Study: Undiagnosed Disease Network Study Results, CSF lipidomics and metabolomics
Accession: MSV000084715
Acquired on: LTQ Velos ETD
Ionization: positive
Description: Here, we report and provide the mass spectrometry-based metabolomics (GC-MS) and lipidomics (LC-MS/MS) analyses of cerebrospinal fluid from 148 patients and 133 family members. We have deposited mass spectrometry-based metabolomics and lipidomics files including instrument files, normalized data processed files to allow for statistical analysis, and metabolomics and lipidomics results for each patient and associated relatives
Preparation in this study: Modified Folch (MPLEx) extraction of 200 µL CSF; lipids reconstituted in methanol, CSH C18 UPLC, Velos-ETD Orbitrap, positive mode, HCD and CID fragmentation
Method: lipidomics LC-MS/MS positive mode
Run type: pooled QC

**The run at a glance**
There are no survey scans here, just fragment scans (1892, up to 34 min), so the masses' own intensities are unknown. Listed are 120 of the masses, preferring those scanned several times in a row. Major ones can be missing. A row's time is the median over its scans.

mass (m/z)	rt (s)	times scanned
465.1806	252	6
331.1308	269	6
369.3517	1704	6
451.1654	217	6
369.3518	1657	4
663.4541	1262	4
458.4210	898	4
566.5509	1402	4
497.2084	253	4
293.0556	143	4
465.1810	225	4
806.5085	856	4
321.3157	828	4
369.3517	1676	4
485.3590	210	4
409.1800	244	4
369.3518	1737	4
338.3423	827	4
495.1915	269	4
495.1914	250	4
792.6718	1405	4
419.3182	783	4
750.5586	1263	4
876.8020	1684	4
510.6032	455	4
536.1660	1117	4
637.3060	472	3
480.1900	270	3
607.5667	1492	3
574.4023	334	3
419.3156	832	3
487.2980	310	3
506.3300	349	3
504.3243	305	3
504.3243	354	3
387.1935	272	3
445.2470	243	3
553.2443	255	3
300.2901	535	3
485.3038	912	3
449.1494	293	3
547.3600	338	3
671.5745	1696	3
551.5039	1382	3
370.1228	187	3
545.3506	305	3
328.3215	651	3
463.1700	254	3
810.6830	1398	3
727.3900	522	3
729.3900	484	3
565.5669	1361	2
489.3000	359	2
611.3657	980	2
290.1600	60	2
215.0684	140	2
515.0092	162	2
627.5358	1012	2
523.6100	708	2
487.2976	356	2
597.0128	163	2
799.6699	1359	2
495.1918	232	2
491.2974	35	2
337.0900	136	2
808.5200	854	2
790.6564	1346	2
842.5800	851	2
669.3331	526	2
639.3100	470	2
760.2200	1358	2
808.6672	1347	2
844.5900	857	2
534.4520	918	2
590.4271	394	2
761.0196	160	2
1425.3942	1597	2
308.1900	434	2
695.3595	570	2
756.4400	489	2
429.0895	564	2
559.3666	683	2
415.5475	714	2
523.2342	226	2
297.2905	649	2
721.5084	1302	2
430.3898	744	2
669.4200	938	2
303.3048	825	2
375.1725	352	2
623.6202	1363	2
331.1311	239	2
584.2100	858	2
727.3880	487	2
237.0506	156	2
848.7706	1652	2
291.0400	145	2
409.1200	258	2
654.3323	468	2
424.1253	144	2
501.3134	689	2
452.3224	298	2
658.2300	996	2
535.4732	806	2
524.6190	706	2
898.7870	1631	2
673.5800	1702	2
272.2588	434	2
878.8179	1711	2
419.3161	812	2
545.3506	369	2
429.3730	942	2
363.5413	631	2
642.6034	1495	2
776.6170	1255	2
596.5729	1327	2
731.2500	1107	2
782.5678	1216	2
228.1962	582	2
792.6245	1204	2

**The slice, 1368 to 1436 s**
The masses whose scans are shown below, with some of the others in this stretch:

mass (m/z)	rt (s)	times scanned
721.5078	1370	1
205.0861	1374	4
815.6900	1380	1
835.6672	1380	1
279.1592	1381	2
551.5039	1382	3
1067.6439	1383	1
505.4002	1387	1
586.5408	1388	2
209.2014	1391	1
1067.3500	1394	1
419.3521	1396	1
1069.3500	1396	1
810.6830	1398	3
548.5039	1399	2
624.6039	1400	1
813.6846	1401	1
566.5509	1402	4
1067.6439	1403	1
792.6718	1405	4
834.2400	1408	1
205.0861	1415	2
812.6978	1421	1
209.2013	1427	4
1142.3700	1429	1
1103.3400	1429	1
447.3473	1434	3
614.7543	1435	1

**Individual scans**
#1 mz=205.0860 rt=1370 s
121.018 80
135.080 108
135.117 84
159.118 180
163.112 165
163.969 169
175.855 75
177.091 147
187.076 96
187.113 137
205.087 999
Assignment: Best ion formula, uncertain: C12H13O3+. This scan alone may not settle the call.

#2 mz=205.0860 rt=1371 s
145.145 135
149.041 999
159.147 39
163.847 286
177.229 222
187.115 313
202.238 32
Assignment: Best ion formula, uncertain: C12H13O3+. This scan alone may not settle the call. Much of the strong signal is not assigned to this ion.

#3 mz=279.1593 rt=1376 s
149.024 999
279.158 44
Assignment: Ion C16H23O4+, likely [M+H]+ of C16H22O4; structure open. Confidence 0.81. Class: Benzene and substituted derivatives.
Candidates for C16H22O4 [M+H]+, with the chance of each: Octyl hydrogen phthalate, CCCCCCCCOC(=O)c1ccccc1C(=O)O: 0.28 | Dibutyl phthalate, CCCCOC(=O)c1ccccc1C(=O)OCCCC: 0.07 | Diisobutyl phthalate, CC(C)COC(=O)c1ccccc1C(=O)OCC(C)C: 0.07 | other: 0.58
Assigned peaks: m/z 149.024 C8H5O3+ | m/z 279.158 C16H23O4+ precursor

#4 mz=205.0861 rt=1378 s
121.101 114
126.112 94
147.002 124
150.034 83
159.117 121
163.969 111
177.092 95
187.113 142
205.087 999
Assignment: Best ion formula, uncertain: C12H13O3+. This scan alone may not settle the call.

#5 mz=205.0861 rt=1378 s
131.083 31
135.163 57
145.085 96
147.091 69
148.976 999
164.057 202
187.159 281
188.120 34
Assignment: Best ion formula, uncertain: C12H13O3+. This scan alone may not settle the call. Much of the strong signal is not assigned to this ion.

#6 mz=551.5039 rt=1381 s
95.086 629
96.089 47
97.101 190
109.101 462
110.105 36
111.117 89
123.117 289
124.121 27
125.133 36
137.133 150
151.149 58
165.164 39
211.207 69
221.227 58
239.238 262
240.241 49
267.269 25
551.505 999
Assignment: Composition C35H67O4+; not identified further. Confidence 1.00.
Assigned peaks: m/z 95.086 C7H11+ | m/z 97.101 C7H13+ | m/z 109.101 C8H13+ | m/z 111.117 C8H15+ | m/z 123.117 C9H15+ | m/z 125.133 C9H17+ | m/z 137.133 C10H17+ | m/z 151.149 C11H19+ | m/z 165.164 C12H21+ | m/z 211.207 C14H27O+ | m/z 221.227 C16H29+ | m/z 239.238 C16H31O+ | m/z 267.269 C18H35O+ | m/z 551.505 C35H67O4+ precursor

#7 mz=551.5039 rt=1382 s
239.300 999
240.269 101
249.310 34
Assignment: Composition C35H67O4+; not identified further. This scan alone may not settle the call.

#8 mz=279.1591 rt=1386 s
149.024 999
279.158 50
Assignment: Ion C16H23O4+, likely [M+H]+ of C16H22O4; structure open. Confidence 0.81. Class: Benzene and substituted derivatives.
Assigned peaks: m/z 149.024 C8H5O3+ | m/z 279.158 C16H23O4+ precursor

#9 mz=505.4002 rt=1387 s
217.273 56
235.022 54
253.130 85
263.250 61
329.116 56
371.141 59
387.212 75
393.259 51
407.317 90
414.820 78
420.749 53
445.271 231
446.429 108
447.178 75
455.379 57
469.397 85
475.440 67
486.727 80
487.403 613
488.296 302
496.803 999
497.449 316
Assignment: Best ion formula, uncertain: C30H53N2O4+. This scan alone may not settle the call.

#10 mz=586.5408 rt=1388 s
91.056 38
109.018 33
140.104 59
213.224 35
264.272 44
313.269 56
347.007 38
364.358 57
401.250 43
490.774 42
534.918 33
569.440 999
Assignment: Composition C35H72NO5+; not identified further. This scan alone may not settle the call. Much of the strong signal is not assigned to this ion.

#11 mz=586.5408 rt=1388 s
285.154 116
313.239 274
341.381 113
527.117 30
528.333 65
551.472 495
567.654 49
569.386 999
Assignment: Best ion formula, uncertain: C35H72NO5+. This scan alone may not settle the call. Much of the strong signal is not assigned to this ion.

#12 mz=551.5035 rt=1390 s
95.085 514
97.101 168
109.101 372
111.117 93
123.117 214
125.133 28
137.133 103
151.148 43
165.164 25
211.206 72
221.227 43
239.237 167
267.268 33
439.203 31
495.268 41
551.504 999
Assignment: Composition C35H67O4+; not identified further. Confidence 1.00. Class: Glycerolipids.
Assigned peaks: m/z 95.085 C7H11+ | m/z 97.101 C7H13+ | m/z 109.101 C8H13+ | m/z 111.117 C8H15+ | m/z 123.117 C9H15+ | m/z 125.133 C9H17+ | m/z 137.133 C10H17+ | m/z 151.148 C11H19+ | m/z 165.164 C12H21+ | m/z 211.206 C14H27O+ | m/z 221.227 C16H29+ | m/z 239.237 C16H31O+ | m/z 267.268 C18H35O+ | m/z 551.504 C35H67O4+ precursor

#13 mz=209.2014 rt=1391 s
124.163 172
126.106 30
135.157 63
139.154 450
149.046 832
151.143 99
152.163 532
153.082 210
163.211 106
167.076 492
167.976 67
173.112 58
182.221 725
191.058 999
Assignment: Composition C13H25N2+; not identified further. This scan alone may not settle the call.

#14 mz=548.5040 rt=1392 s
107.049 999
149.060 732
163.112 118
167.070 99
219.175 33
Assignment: Likely Irganox 1076, CCCCCCCCCCCCCCCCCCOC(=O)CCc1cc(C(C)(C)C)c(O)c(C(C)(C)C)c1 or a close isomer (C35H62O3, [M+NH4]+). Confidence 0.81. Class: Fatty Acyls.
Assigned peaks: m/z 107.049 C7H7O+ | m/z 149.060 C9H9O2+ | m/z 163.112 C11H15O+ | m/z 167.070 C9H11O3+

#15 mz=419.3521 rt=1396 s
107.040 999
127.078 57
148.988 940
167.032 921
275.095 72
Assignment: Best ion formula, uncertain: C27H47O3+. This scan alone may not settle the call. Much of the strong signal is not assigned to this ion.

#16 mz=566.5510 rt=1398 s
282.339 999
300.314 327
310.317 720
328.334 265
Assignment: Best ion formula, uncertain: C36H72NO3+. This scan alone may not settle the call. Much of the strong signal is not assigned to this ion.

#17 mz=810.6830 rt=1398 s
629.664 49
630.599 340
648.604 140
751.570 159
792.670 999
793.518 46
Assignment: Probably HexCer 42:2;O2, C48H91NO8, as [M+H]+. Confidence 0.83.
Assigned peaks: m/z 630.599 C45H76N+ | m/z 792.670 C48H90NO7+

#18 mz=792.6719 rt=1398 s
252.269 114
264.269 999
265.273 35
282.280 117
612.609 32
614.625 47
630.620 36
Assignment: Probably HexCer 42:2;O2, C48H91NO8, as [M+H-H2O]+. Confidence 0.82.
Assigned peaks: m/z 252.269 C17H34N+ | m/z 264.269 C18H34N+ | m/z 282.280 C18H36NO+ | m/z 614.625 C42H80NO+

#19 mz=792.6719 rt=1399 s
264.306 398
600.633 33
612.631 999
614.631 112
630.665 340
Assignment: Tentatively the lipid HexCer 42:2;O2 (C48H91NO8, [M+H-H2O]+). This scan alone may not settle the call. Confidence 0.67.
Assigned peaks: m/z 612.631 C39H82NO3+

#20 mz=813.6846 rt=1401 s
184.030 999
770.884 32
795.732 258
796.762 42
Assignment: Probably SM 42:2;O2, C47H93N2O6P, as [M+H]+. This scan alone may not settle the call. Confidence 0.83.
Assigned peaks: m/z 184.030 C8H9O3P+•

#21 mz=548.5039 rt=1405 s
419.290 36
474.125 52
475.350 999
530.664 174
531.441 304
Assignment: Composition C35H66NO3+; not identified further. This scan alone may not settle the call. Much of the strong signal is not assigned to this ion.

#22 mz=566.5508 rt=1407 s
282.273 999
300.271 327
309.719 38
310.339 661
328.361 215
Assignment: Best ion formula, uncertain: C36H72NO3+. Much of the strong signal is not assigned to this ion.

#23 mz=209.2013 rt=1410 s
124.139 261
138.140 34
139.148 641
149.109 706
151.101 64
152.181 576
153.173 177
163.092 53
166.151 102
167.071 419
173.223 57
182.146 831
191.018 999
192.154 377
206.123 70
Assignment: Composition C13H25N2+; not identified further. This scan alone may not settle the call.

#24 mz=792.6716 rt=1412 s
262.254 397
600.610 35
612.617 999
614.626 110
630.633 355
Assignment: Best ion formula, uncertain: C48H90NO7+.

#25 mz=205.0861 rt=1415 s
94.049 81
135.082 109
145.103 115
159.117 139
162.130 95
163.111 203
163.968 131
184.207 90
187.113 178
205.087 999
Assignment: Best ion formula, uncertain: C12H13O3+. This scan alone may not settle the call.

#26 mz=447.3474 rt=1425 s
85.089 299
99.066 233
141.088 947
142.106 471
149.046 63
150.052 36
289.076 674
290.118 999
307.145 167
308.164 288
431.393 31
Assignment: Best ion formula, uncertain: C28H47O4+. This scan alone may not settle the call. Much of the strong signal is not assigned to this ion.

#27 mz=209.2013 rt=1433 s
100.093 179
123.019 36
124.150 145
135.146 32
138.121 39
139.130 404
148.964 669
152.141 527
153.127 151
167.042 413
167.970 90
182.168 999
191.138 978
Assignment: Composition C13H25N2+; not identified further. This scan alone may not settle the call.

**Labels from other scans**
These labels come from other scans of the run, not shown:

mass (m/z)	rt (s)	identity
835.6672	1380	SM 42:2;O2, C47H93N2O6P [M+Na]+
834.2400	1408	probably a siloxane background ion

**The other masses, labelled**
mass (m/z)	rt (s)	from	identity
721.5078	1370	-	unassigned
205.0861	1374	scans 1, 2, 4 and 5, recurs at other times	tentatively C12H13O3+ (perhaps background, or a peak's tail)
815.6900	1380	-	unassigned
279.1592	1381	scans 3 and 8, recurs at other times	probably C16H22O4 [M+H]+ (perhaps background, or a peak's tail)
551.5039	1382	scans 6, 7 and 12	C35H67O4+
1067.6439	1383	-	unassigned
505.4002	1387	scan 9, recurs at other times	tentatively C30H53N2O4+ (perhaps background, or a peak's tail)
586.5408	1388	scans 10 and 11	probably C35H72NO5+ (the spectrum may be mixed)
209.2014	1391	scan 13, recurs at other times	probably C13H25N2+ (perhaps background, or a peak's tail)
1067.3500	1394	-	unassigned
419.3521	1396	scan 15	tentatively C27H47O3+ (the spectrum may be mixed)
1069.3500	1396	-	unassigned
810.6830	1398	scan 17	likely HexCer 42:2;O2, C48H91NO8 [M+H]+
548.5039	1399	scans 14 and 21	likely Irganox 1076 or an isomer, C35H62O3 [M+NH4]+, usually a lab contaminant
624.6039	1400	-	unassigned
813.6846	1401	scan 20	likely SM 42:2;O2, C47H93N2O6P [M+H]+
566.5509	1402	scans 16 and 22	tentatively C36H72NO3+ (the spectrum may be mixed)
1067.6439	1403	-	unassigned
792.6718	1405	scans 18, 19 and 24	likely HexCer 42:2;O2, C48H91NO8 [M+H-H2O]+
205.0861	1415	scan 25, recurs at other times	tentatively C12H13O3+ (perhaps background, or a peak's tail)
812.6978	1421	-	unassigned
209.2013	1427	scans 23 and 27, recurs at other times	probably C13H25N2+ (perhaps background, or a peak's tail)
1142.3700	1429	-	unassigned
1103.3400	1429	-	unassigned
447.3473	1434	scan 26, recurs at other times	tentatively C28H47O4+ (the spectrum may be mixed) (perhaps background, or a peak's tail)
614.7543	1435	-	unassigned